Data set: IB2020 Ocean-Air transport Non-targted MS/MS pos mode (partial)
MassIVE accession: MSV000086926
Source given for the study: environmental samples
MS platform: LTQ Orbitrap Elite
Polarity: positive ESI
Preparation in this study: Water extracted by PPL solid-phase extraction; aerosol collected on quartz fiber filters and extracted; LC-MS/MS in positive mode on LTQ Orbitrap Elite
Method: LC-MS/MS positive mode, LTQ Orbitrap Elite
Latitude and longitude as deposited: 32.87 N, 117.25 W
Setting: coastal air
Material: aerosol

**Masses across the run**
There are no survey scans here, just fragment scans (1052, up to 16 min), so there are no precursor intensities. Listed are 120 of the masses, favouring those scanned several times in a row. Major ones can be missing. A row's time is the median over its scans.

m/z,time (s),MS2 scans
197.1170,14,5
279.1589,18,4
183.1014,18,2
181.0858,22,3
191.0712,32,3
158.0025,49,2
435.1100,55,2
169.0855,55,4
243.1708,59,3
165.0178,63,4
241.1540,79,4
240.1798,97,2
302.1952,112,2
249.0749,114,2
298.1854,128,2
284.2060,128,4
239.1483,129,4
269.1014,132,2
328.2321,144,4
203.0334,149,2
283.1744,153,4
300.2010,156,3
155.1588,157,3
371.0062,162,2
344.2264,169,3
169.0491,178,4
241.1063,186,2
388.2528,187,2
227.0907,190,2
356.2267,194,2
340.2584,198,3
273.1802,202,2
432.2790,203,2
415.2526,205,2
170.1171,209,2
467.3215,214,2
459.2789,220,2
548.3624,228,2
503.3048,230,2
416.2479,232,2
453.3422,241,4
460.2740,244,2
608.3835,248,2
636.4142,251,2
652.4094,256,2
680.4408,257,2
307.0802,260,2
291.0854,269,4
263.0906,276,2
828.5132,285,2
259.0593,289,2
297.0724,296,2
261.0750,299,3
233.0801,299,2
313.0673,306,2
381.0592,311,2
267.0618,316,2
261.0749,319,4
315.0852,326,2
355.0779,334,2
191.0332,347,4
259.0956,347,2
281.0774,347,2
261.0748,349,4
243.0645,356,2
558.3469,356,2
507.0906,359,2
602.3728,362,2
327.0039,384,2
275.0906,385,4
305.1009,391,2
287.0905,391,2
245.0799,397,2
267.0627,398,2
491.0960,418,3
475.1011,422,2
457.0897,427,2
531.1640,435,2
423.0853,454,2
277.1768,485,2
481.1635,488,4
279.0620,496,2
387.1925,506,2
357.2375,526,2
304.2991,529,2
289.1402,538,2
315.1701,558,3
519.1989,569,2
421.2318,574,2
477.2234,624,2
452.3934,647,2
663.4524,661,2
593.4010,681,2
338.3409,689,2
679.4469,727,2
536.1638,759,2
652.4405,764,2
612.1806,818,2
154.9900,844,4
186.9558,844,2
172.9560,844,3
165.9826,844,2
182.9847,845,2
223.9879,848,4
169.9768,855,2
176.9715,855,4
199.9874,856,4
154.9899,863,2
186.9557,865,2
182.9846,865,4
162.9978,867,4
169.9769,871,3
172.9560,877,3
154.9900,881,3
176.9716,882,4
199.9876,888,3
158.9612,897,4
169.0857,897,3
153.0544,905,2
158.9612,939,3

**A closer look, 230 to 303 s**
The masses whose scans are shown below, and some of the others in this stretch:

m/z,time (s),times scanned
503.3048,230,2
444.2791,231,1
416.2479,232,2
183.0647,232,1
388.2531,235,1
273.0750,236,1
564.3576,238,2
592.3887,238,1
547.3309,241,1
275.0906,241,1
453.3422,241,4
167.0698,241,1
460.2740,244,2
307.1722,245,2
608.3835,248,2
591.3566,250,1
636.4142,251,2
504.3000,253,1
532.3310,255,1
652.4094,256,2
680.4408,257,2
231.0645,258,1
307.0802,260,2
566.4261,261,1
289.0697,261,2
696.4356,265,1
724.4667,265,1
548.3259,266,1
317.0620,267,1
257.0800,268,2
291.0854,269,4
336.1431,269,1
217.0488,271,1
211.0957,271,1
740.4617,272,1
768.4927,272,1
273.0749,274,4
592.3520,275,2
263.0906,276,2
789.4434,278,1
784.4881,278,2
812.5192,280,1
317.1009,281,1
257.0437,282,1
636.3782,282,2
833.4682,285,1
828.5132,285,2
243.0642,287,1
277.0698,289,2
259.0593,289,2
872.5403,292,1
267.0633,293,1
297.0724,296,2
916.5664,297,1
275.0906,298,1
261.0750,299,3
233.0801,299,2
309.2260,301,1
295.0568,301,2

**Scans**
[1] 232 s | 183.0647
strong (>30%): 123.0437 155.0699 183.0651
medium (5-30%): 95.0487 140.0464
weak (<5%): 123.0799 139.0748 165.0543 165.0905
[M+H]+ of C9H10O4, probably Syringaldehyde, COc1cc(C=O)cc(OC)c1O. Estimated probability 0.71. Class: Phenols.
Annotated peaks: 183.0651 precursor | 155.0699 C8H11O3+ (CO lost) | 140.0464 C7H8O3+• | 123.0437 C7H7O2+ (C2H4O2 lost) | 95.0487 C6H7O+ (C3H4O3 lost)
Structure candidates for C9H10O4 [M+H]+, most likely first: Syringaldehyde, COc1cc(C=O)cc(OC)c1O 0.71 | not listed 0.29

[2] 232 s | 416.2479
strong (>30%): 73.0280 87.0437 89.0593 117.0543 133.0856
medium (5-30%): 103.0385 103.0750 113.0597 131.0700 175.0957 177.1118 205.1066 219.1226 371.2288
Likely formula C17H34O10 ([M+NH4]+, ion C17H38NO10+). Estimated probability 0.94.
Annotated peaks: 219.1226 C10H19O5+ | 205.1066 C9H17O5+ | 177.1118 C8H17O4+ | 175.0957 C8H15O4+ | 133.0856 C6H13O3+ | 131.0700 C6H11O3+ | 117.0543 C5H9O3+ | 113.0597 C6H9O2+ | 103.0750 C5H11O2+ | 103.0385 C4H7O3+ | 89.0593 C4H9O2+ | 87.0437 C4H7O2+ | 73.0280 C3H5O2+
Structure candidates for C17H34O10 [M+NH4]+, most likely first: COC(=O)COCCOCCOCCOCCOCCOCCOCCO 0.21 | O=COCCOCCOCCOCCOCCOCCOCCOCCO (in silico) 0.10 | O=C(O)CCOCCOCCOCCOCCOCCOCCOCCO 0.05 | not listed 0.64

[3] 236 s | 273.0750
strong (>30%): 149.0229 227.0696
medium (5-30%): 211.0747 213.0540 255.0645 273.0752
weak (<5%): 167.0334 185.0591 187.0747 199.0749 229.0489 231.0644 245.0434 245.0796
The ion is C15H13O5+. Estimated probability 1.00.
Annotated peaks: 273.0752 precursor | 255.0645 C15H11O4+ (H2O lost) | 229.0489 C13H9O4+ (C2H4O lost) | 227.0696 C14H11O3+ (CH2O2 lost) | 213.0540 C13H9O3+ (C2H4O2 lost) | 211.0747 C14H11O2+ (CH2O3 lost) | 149.0229 C8H5O3+ (C7H8O2 lost)

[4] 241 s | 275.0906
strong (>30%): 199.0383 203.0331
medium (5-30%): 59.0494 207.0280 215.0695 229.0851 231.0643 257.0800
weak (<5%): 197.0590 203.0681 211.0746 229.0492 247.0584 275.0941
Likely formula C15H14O5 ([M+H]+, ion C15H15O5+). Estimated probability 0.97.
Annotated peaks: 257.0800 C15H13O4+ (H2O lost) | 247.0584 C13H11O5+ (C2H4 lost) | 231.0643 C13H11O4+ (C2H4O lost) | 229.0851 C14H13O3+ (CH2O2 lost) | 229.0492 C13H9O4+ (C2H6O lost) | 215.0695 C13H11O3+ (C2H4O2 lost) | 211.0746 C14H11O2+ (CH2O2 + H2O lost) | 207.0280 C10H7O5+ (C5H8 lost) | 203.0331 C11H7O4+ (C4H8O lost) | 199.0383 C12H7O3+ (C3H8O2 lost) | 59.0494 C3H7O+

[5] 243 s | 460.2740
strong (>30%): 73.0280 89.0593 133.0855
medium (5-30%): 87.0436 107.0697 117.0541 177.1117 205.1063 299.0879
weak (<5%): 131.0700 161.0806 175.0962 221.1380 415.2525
Likely formula C19H38O11 ([M+NH4]+, ion C19H42NO11+). Estimated probability 0.96. Class: Carboxylic acids and derivatives.
Annotated peaks: 205.1063 C9H17O5+ | 177.1117 C8H17O4+ | 133.0855 C6H13O3+ | 117.0541 C5H9O3+ | 107.0697 C4H11O3+ | 89.0593 C4H9O2+ | 87.0436 C4H7O2+ | 73.0280 C3H5O2+
Structure candidates for C19H38O11 [M+NH4]+, most likely first: O=COCCOCCOCCOCCOCCOCCOCCOCCOCCO (in silico) 0.21 | not listed 0.79

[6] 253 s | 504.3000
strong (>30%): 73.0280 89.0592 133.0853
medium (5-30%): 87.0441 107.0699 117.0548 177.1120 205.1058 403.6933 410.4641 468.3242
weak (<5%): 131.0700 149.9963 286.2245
Likely formula C21H42O12 ([M+NH4]+, ion C21H46NO12+). Estimated probability 0.92. Class: Carboxylic acids and derivatives.
Annotated peaks: 205.1058 C9H17O5+ | 177.1120 C8H17O4+ | 133.0853 C6H13O3+ | 131.0700 C6H11O3+ | 117.0548 C5H9O3+ | 107.0699 C4H11O3+ | 89.0592 C4H9O2+ | 87.0441 C4H7O2+ | 73.0280 C3H5O2+

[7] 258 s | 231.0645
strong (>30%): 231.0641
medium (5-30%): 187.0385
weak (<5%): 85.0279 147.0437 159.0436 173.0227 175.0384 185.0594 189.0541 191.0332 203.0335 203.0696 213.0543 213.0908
The ion is C13H11O4+. Estimated probability 0.98.
Annotated peaks: 231.0641 precursor | 213.0543 C13H9O3+ (H2O lost) | 203.0696 C12H11O3+ (CO lost) | 203.0335 C11H7O4+ (C2H4 lost) | 191.0332 C10H7O4+ (C3H4 lost) | 189.0541 C11H9O3+ (C2H2O lost) | 187.0385 C11H7O3+ (C2H4O lost) | 185.0594 C12H9O2+ (CH2O2 lost) | 175.0384 C10H7O3+ (C3H4O lost) | 159.0436 C10H7O2+ (C3H4O2 lost) | 147.0437 C9H7O2+ (C4H4O2 lost) | 85.0279 C4H5O2+ (C9H6O2 lost)

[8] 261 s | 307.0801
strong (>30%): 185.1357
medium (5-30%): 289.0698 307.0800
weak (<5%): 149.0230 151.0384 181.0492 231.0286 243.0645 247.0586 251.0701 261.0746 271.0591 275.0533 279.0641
The ion is C15H15O7+. This ion alone may not settle the call.

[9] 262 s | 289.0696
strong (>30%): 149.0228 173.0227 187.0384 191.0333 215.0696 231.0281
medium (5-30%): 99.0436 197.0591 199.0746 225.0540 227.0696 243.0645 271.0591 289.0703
Likely formula C15H12O6 ([M+H]+, ion C15H13O6+). Estimated probability 0.83.
Annotated peaks: 289.0703 precursor | 271.0591 C15H11O5+ (H2O lost) | 243.0645 C14H11O4+ (CH2O2 lost) | 231.0281 C12H7O5+ (C3H6O lost) | 227.0696 C14H11O3+ (CH2O3 lost) | 225.0540 C14H9O3+ (CH2O2 + H2O lost) | 215.0696 C13H11O3+ (C2H2O3 lost) | 199.0746 C13H11O2+ (C2H2O4 lost) | 197.0591 C13H9O2+ (C2H4O4 lost) | 191.0333 C10H7O4+ (C5H6O2 lost) | 187.0384 C11H7O3+ (C4H6O3 lost) | 149.0228 C8H5O3+ (C7H8O3 lost) | 99.0436 C5H7O2+ (C10H6O4 lost)

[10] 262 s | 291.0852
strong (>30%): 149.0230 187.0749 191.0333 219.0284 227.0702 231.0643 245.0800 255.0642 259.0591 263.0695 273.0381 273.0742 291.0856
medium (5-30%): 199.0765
Likely formula C15H14O6 ([M+H]+, ion C15H15O6+). Estimated probability 1.00.
Annotated peaks: 291.0856 precursor | 273.0742 C15H13O5+ (H2O lost) | 259.0591 C14H11O5+ (CH4O lost) | 255.0642 C15H11O4+ (2 H2O lost) | 245.0800 C14H13O4+ (CH2O2 lost) | 231.0643 C13H11O4+ (C2H4O2 lost) | 227.0702 C14H11O3+ (CH2O2 + H2O lost) | 219.0284 C11H7O5+ (C4H8O lost) | 191.0333 C10H7O4+ (C5H8O2 lost) | 187.0749 C12H11O2+ (C3H4O4 lost) | 149.0230 C8H5O3+ (C7H10O3 lost)
Structure candidates for C15H14O6 [M+H]+, most likely first: Plumericin, CC=C1C(=O)OC23C=CC4C(C(=O)OC)=COC(OC12)C43 0.27 | CC1OC(C)C(O)C2=C1C(=O)c1c(O)cc(O)cc1C2=O 0.12 | Mikanolide, C=C1C(=O)OC2CC3(C)OC3C3OC3C3=CC(OC3=O)C12 0.07 | not listed 0.54

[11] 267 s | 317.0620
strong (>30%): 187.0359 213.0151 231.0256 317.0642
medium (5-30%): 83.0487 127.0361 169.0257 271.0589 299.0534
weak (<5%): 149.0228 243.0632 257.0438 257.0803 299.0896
Candidate ion formulas, none certain: C14H14NaO7+, score 0.59. The first would be C14H14O7 as [M+Na]+. Under C14H14NaO7+: fragments: 231.0256 C10H8NaO5+, 213.0151 C10H6NaO4+, 187.0359 C9H8NaO3+, 169.0257 C9H6NaO2+, 127.0361 C4H8NaO3+, 83.0487 C5H7O+. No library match.

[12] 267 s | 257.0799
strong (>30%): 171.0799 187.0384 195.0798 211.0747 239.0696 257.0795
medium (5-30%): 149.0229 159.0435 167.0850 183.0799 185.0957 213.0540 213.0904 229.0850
The ion is C15H13O4+. Estimated probability 1.00.
Annotated peaks: 257.0795 precursor | 239.0696 C15H11O3+ (H2O lost) | 229.0850 C14H13O3+ (CO lost) | 213.0904 C14H13O2+ (CO2 lost) | 213.0540 C13H9O3+ (C2H4O lost) | 211.0747 C14H11O2+ (CH2O2 lost) | 195.0798 C14H11O+ (CH2O3 lost) | 187.0384 C11H7O3+ (C4H6O lost) | 185.0957 C13H13O+ (C2O3 lost) | 183.0799 C13H11O+ (C2H2O3 lost) | 171.0799 C12H11O+ (C3H2O3 lost) | 167.0850 C13H11+ (C2H2O4 lost) | 159.0435 C10H7O2+ (C5H6O2 lost) | 149.0229 C8H5O3+ (C7H8O lost)

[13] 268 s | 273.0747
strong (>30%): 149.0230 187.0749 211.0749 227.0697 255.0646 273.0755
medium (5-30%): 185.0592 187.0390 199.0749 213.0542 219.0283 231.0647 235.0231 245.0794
The ion is C15H13O5+. Estimated probability 1.00.
Annotated peaks: 273.0755 precursor | 255.0646 C15H11O4+ (H2O lost) | 245.0794 C14H13O4+ (CO lost) | 231.0647 C13H11O4+ (C2H2O lost) | 227.0697 C14H11O3+ (CH2O2 lost) | 219.0283 C11H7O5+ (C4H6 lost) | 213.0542 C13H9O3+ (C2H4O2 lost) | 211.0749 C14H11O2+ (CH2O3 lost) | 199.0749 C13H11O2+ (C2H2O3 lost) | 187.0749 C12H11O2+ (C3H2O3 lost) | 187.0390 C11H7O3+ (C4H6O2 lost) | 185.0592 C12H9O2+ (C3H4O3 lost) | 149.0230 C8H5O3+ (C7H8O2 lost)

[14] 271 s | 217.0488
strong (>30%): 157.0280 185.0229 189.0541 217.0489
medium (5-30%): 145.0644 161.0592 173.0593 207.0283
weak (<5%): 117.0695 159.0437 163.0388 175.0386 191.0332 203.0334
The ion is C12H9O4+. Estimated probability 0.99.
Annotated peaks: 217.0489 precursor | 203.0334 C11H7O4+ (CH2 lost) | 189.0541 C11H9O3+ (CO lost) | 173.0593 C11H9O2+ (CO2 lost) | 161.0592 C10H9O2+ (C2O2 lost) | 159.0437 C10H7O2+ (C2H2O2 lost) | 145.0644 C10H9O+ (C2O3 lost) | 117.0695 C9H9+ (C3O4 lost)
Structure candidates, most likely first: methyl 3,5-dioxoazulene-1-carboxylate, COC(=O)C1=CC(=O)c2cc(=O)cccc21 as [M+H]+ 0.12 | COC(=O)c1ccccc1C(=O)C=CC(=O)O as [M+H-H2O]+ (in silico) 0.08 | not listed 0.80

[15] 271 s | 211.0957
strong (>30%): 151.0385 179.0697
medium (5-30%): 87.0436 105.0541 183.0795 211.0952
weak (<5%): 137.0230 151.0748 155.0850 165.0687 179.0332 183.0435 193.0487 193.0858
Likely formula C11H14O4 ([M+H]+, ion C11H15O4+). Estimated probability 0.95.
Annotated peaks: 211.0952 precursor | 179.0697 C10H11O3+ (CH4O lost) | 151.0385 C8H7O3+ (C3H8O lost) | 137.0230 C7H5O3+ (C4H10O lost) | 105.0541 C4H9O3+ (C7H6O lost) | 87.0436 C4H7O2+ (C7H8O2 lost)
Structure candidates for C11H14O4 [M+H]+, most likely first: 1-(4-hydroxy-3-methoxyphenyl)-3-methoxypropan-1-one, COCCC(=O)c1ccc(O)c(OC)c1 0.09 | Dimethyl carbate, COC(=O)C1C2C=CC(C2)C1C(=O)OC 0.04 | not listed 0.87

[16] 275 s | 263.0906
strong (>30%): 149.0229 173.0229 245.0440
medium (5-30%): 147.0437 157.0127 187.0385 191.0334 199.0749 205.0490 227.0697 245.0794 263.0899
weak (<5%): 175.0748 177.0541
The ion is C14H15O5+. Estimated probability 1.00.
Annotated peaks: 263.0899 precursor | 245.0794 C14H13O4+ (H2O lost) | 227.0697 C14H11O3+ (2 H2O lost) | 205.0490 C11H9O4+ (C3H6O lost) | 199.0749 C13H11O2+ (CH2O2 + H2O lost) | 191.0334 C10H7O4+ (C4H8O lost) | 187.0385 C11H7O3+ (C3H8O2 lost) | 177.0541 C10H9O3+ (C4H6O2 lost) | 157.0127 C6H5O5+ (C8H10 lost) | 149.0229 C8H5O3+ (C6H10O2 lost) | 147.0437 C9H7O2+ (C5H8O3 lost)

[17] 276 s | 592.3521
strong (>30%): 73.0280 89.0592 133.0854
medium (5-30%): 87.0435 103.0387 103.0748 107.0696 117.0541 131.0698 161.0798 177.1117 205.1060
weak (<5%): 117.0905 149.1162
Likely formula C25H50O14 ([M+NH4]+, ion C25H54NO14+). Estimated probability 0.97. Class: Carboxylic acids and derivatives.
Annotated peaks: 205.1060 C9H17O5+ | 177.1117 C8H17O4+ | 161.0798 C7H13O4+ | 149.1162 C7H17O3+ | 133.0854 C6H13O3+ | 131.0698 C6H11O3+ | 117.0905 C6H13O2+ | 117.0541 C5H9O3+ | 107.0696 C4H11O3+ | 103.0748 C5H11O2+ | 103.0387 C4H7O3+ | 89.0592 C4H9O2+ | 87.0435 C4H7O2+ | 73.0280 C3H5O2+
Structure candidates for C25H50O14 [M+NH4]+, most likely first: O=COCCOCCOCCOCCOCCOCCOCCOCCOCCOCCOCCOCCO (in silico) 0.19 | COC(=O)COCCOCCOCCOCCOCCOCCOCCOCCOCCOCCOCCO 0.05 | O=C(O)CCOCCOCCOCCOCCOCCOCCOCCOCCOCCOCCOCCO 0.04 | not listed 0.72

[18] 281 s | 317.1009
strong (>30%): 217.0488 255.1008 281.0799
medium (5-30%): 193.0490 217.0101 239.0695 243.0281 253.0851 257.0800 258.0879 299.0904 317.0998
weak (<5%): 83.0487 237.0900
Likely formula C17H16O6 ([M+H]+, ion C17H17O6+). Estimated probability 0.95.
Annotated peaks: 317.0998 precursor | 299.0904 C17H15O5+ (H2O lost) | 281.0799 C17H13O4+ (2 H2O lost) | 257.0800 C15H13O4+ (C2H4O2 lost) | 255.1008 C16H15O3+ (CH2O3 lost) | 253.0851 C16H13O3+ (CH2O2 + H2O lost) | 243.0281 C13H7O5+ (C4H10O lost) | 239.0695 C15H11O3+ (C2H6O3 lost) | 237.0900 C16H13O2+ (CH4O4 lost) | 217.0488 C12H9O4+ (C5H8O2 lost) | 193.0490 C10H9O4+ (C7H8O2 lost) | 83.0487 C5H7O+

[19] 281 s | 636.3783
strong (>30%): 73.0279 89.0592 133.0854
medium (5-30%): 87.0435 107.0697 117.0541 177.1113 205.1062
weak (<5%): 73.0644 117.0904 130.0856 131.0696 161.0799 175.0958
Likely formula C27H54O15 ([M+NH4]+, ion C27H58NO15+). Estimated probability 0.98. Class: Carboxylic acids and derivatives.
Annotated peaks: 205.1062 C9H17O5+ | 177.1113 C8H17O4+ | 133.0854 C6H13O3+ | 131.0696 C6H11O3+ | 117.0904 C6H13O2+ | 117.0541 C5H9O3+ | 107.0697 C4H11O3+ | 89.0592 C4H9O2+ | 87.0435 C4H7O2+ | 73.0279 C3H5O2+
Structure candidates for C27H54O15 [M+NH4]+, most likely first: O=C(O)CCOCCOCCOCCOCCOCCOCCOCCOCCOCCOCCOCCOCCO 0.16 | O=COCCOCCOCCOCCOCCOCCOCCOCCOCCOCCOCCOCCOCCO (in silico) 0.11 | COC(=O)COCCOCCOCCOCCOCCOCCOCCOCCOCCOCCOCCOCCO 0.07 | not listed 0.66

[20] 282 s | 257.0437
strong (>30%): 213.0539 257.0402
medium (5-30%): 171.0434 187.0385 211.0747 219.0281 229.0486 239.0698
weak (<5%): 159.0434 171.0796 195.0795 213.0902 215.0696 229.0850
Precursor loses CO to 229.0486, CO2 to 213.0539, C3H2O3 to 171.0434. Formula: undetermined. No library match.

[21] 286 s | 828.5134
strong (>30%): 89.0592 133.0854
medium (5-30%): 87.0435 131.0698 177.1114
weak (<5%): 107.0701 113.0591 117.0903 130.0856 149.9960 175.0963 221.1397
[M+NH4]+ of C36H74O19, probably OCCOCCOCCOCCOCCOCCOCCOCCOCCOCCOCCOCCOCCOCCOCCOCCOCCOCCO. Estimated probability 0.70. Class: Organooxygen compounds.
Annotated peaks: 177.1114 C8H17O4+ from *CCOCCOCCOCCO | 175.0963 C8H15O4+ | 133.0854 C6H13O3+ from *CCOCCOCCO | 131.0698 C6H11O3+ | 107.0701 C4H11O3+ from *OCCOCCO | 89.0592 C4H9O2+ from *CCOCCO | 87.0435 C4H7O2+
Structure candidates for C36H74O19 [M+NH4]+, most likely first: OCCOCCOCCOCCOCCOCCOCCOCCOCCOCCOCCOCCOCCOCCOCCOCCOCCOCCO 0.70 | not listed 0.30

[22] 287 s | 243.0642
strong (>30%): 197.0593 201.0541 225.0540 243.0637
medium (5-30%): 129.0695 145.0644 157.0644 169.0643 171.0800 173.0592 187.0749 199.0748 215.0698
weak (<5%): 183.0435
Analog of 2-(4,5-dihydroxy-2-methylnaphthalen-1-yl)-6-hydroxypyran-4-one (Cc1cc(O)c2c(O)cccc2c1-c1cc(=O)cc(O)o1); mass difference -42.0106, -C2H2O. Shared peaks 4, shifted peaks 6. That gives C14H10O4 ([M+H]+). The link is tentative.
Annotated peaks: 243.0637 precursor | 225.0540 C14H9O3+ (H2O lost) | 215.0698 C13H11O3+ (CO lost) | 201.0541 C12H9O3+ (C2H2O lost) | 199.0748 C13H11O2+ (CO2 lost) | 197.0593 C13H9O2+ (CH2O2 lost) | 183.0435 C12H7O2+ (C2H4O2 lost) | 173.0592 C11H9O2+ (C3H2O2 lost) | 171.0800 C12H11O+ (C2O3 lost) | 169.0643 C12H9O+ (C2H2O3 lost) | 157.0644 C11H9O+ (C3H2O3 lost) | 129.0695 C10H9+ (C4H2O4 lost)

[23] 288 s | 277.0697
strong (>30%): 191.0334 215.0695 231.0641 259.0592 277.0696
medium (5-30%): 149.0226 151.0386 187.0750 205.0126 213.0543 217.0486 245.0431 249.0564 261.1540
The ion is C14H13O6+. Estimated probability 1.00.
Annotated peaks: 277.0696 precursor | 259.0592 C14H11O5+ (H2O lost) | 245.0431 C13H9O5+ (CH4O lost) | 231.0641 C13H11O4+ (CH2O2 lost) | 217.0486 C12H9O4+ (C2H4O2 lost) | 215.0695 C13H11O3+ (CH2O3 lost) | 213.0543 C13H9O3+ (CH2O2 + H2O lost) | 191.0334 C10H7O4+ (C4H6O2 lost) | 187.0750 C12H11O2+ (C2H2O4 lost) | 151.0386 C8H7O3+ (C6H6O3 lost) | 149.0226 C8H5O3+ (C6H8O3 lost)

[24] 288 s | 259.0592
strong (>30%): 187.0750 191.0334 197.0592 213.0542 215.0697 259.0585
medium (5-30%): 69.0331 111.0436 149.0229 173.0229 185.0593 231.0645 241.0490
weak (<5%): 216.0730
The ion is C14H11O5+. Estimated probability 1.00.
Annotated peaks: 259.0585 precursor | 241.0490 C14H9O4+ (H2O lost) | 231.0645 C13H11O4+ (CO lost) | 215.0697 C13H11O3+ (CO2 lost) | 213.0542 C13H9O3+ (CH2O2 lost) | 197.0592 C13H9O2+ (CH2O3 lost) | 191.0334 C10H7O4+ (C4H4O lost) | 187.0750 C12H11O2+ (C2O3 lost) | 185.0593 C12H9O2+ (C2H2O3 lost) | 149.0229 C8H5O3+ (C6H6O2 lost) | 111.0436 C6H7O2+ (C8H4O3 lost) | 69.0331 C4H5O+ (C10H6O4 lost)

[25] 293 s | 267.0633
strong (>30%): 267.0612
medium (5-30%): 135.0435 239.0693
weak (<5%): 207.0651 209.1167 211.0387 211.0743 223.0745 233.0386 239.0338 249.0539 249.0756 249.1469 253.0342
Precursor loses CO to 239.0693, CO2 to 223.0745. Formula: undetermined. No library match.

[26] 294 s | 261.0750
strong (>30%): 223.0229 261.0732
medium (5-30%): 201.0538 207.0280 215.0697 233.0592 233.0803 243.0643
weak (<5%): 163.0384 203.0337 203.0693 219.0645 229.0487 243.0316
The ion is C14H13O5+. Estimated probability 1.00.
Annotated peaks: 261.0732 precursor | 243.0643 C14H11O4+ (H2O lost) | 233.0803 C13H13O4+ (CO lost) | 219.0645 C12H11O4+ (C2H2O lost) | 215.0697 C13H11O3+ (CH2O2 lost) | 207.0280 C10H7O5+ (C4H6 lost) | 201.0538 C12H9O3+ (C2H4O2 lost) | 163.0384 C9H7O3+ (C5H6O2 lost)

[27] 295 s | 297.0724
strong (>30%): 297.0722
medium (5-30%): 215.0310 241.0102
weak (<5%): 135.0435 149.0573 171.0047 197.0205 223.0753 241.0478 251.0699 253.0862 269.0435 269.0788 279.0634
Likely formula C15H14O5 ([M+Na]+, ion C15H14NaO5+). Estimated probability 0.91.
Annotated peaks: 297.0722 precursor | 241.0102 C11H6NaO5+ (C4H8 lost) | 223.0753 C15H11O2+ | 215.0310 C10H8NaO4+ (C5H6O lost) | 197.0205 C10H6NaO3+ (C5H8O2 lost) | 149.0573 C7H10NaO2+ (C8H4O3 lost) | 135.0435 C8H7O2+ (C7H7NaO3 lost)

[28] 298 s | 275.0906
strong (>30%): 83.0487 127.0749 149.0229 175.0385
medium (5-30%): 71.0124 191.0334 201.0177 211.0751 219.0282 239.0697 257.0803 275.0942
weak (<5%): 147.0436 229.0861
Comes out with scan 27, and the two masses fit one molecule, C15H14O5, as [M+Na]+ there and [M+H]+ here. The ion is then C15H15O5+.
Annotated peaks: 257.0803 C15H13O4+ (H2O lost) | 239.0697 C15H11O3+ (2 H2O lost) | 219.0282 C11H7O5+ (C4H8 lost) | 211.0751 C14H11O2+ (CH2O2 + H2O lost) | 191.0334 C10H7O4+ (C5H8O lost) | 175.0385 C10H7O3+ (C5H8O2 lost) | 149.0229 C8H5O3+ (C7H10O2 lost) | 147.0436 C9H7O2+ (C6H8O3 lost) | 127.0749 C7H11O2+ (C8H4O3 lost) | 83.0487 C5H7O+ (C10H8O4 lost) | 71.0124 C3H3O2+

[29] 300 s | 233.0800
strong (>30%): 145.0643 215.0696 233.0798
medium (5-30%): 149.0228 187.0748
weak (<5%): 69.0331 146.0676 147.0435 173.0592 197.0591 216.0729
The ion is C13H13O4+. Estimated probability 1.00.
Annotated peaks: 233.0798 precursor | 215.0696 C13H11O3+ (H2O lost) | 197.0591 C13H9O2+ (2 H2O lost) | 187.0748 C12H11O2+ (CH2O2 lost) | 149.0228 C8H5O3+ (C5H8O lost) | 145.0643 C10H9O+ (C3H4O3 lost)

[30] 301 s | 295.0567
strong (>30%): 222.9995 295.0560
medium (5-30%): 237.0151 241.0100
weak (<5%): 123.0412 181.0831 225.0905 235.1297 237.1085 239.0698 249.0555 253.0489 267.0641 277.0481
The ion is C15H12NaO5+. This ion alone may not settle the call. Estimated probability 0.94.
Annotated peaks: 295.0560 precursor | 241.0100 C11H6NaO5+ (C4H6 lost)

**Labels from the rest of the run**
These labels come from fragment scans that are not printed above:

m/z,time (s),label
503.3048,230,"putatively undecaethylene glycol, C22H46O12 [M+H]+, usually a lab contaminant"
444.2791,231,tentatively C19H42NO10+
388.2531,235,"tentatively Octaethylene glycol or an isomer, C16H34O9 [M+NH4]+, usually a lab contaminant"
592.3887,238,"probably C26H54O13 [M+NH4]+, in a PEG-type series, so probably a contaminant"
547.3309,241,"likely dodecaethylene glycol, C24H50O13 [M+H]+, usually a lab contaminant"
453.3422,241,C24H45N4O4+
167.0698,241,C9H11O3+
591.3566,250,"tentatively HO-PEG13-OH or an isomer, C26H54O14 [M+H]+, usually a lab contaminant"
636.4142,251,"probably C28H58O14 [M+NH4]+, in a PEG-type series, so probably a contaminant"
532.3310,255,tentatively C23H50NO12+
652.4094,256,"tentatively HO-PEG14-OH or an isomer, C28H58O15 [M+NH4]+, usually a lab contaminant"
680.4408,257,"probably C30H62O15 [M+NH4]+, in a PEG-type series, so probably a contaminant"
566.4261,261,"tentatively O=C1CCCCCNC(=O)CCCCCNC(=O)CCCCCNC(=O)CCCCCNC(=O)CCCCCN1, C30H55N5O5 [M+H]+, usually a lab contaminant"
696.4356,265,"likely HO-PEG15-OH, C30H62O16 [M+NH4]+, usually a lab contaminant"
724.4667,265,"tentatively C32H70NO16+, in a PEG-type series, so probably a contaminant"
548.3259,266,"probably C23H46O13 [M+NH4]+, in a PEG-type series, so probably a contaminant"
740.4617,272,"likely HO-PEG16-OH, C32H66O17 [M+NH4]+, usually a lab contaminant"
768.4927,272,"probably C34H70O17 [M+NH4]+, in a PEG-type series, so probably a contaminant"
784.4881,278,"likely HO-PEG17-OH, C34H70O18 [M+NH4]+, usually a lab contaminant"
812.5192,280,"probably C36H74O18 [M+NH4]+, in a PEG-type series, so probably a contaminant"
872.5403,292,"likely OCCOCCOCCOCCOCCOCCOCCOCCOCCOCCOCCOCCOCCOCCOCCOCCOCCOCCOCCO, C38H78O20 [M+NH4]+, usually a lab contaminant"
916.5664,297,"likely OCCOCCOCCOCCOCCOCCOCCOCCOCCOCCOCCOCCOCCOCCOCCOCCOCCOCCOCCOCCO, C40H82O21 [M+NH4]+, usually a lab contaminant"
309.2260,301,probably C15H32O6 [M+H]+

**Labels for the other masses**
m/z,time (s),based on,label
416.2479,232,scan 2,"probably C17H34O10 [M+NH4]+, in a PEG-type series, so probably a contaminant"
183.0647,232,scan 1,"likely Syringaldehyde, C9H10O4 [M+H]+"
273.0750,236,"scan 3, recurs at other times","C15H13O5+ (perhaps background, or a peak's tail)"
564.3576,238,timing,"probably [M+NH4]+ of the molecule that gives 547.3309 (likely dodecaethylene glycol), usually a lab contaminant"
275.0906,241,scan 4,probably C15H14O5 [M+H]+
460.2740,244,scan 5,"probably C19H38O11 [M+NH4]+, in a PEG-type series, so probably a contaminant"
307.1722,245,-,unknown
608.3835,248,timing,"probably [M+NH4]+ of the molecule that gives 591.3566 (tentatively HO-PEG13-OH or an isomer), usually a lab contaminant"
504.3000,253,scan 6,"probably C21H42O12 [M+NH4]+, in a PEG-type series, so probably a contaminant"
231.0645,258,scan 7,C13H11O4+
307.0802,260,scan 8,probably C15H15O7+
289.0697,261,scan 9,probably C15H12O6 [M+H]+
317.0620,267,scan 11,unknown
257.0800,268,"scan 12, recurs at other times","C15H13O4+ (perhaps background, or a peak's tail)"
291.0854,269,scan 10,probably C15H14O6 [M+H]+
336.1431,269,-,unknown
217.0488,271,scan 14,C12H9O4+
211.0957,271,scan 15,probably C11H14O4 [M+H]+
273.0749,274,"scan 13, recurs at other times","C15H13O5+ (perhaps background, or a peak's tail)"
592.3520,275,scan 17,"probably C25H50O14 [M+NH4]+, in a PEG-type series, so probably a contaminant"
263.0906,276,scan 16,C14H15O5+
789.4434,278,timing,"probably [M+Na]+ of the molecule that gives 784.4881 (likely HO-PEG17-OH), usually a lab contaminant"
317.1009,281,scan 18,probably C17H16O6 [M+H]+
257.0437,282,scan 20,unknown
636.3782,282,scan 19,"probably C27H54O15 [M+NH4]+, in a PEG-type series, so probably a contaminant"
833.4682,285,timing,"probably [M+Na]+ of the molecule that gives 828.5132 (C36H74O19), usually a lab contaminant"
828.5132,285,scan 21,"likely OCCOCCOCCOCCOCCOCCOCCOCCOCCOCCOCCOCCOCCOCCOCCOCCOCCOCCO, C36H74O19 [M+NH4]+, usually a lab contaminant"
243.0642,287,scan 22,probably C14H10O4 [M+H]+
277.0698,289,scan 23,C14H13O6+
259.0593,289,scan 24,C14H11O5+
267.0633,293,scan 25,unknown
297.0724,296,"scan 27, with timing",probably [M+Na]+ of the molecule that gives 275.0906 (C15H14O5)
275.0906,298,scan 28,probably C15H14O5 [M+H]+
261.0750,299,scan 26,C14H13O5+
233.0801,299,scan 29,C13H13O4+
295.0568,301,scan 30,probably C15H12NaO5+

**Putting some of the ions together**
- At 241 s, 2 masses probably come from one molecule, likely dodecaethylene glycol (C24H50O13), usually a lab contaminant: 547.3309 [M+H]+ and 564.3576 [M+NH4]+.
- At 250 s, 2 masses probably come from one molecule, tentatively HO-PEG13-OH or an isomer (C26H54O14), usually a lab contaminant: 591.3566 [M+H]+ and 608.3835 [M+NH4]+.
- At 278 s, 2 masses probably come from one molecule, likely HO-PEG17-OH (C34H70O18), usually a lab contaminant: 784.4881 [M+NH4]+ and 789.4434 [M+Na]+.
- At 285 s, 2 masses probably come from one molecule, likely OCCOCCOCCOCCOCCOCCOCCOCCOCCOCCOCCOCCOCCOCCOCCOCCOCCOCCO (C36H74O19), usually a lab contaminant: 828.5132 [M+NH4]+ and 833.4682 [M+Na]+.
- At 298 s, 2 masses probably come from one molecule, C15H14O5: 275.0906 [M+H]+ and 297.0724 [M+Na]+.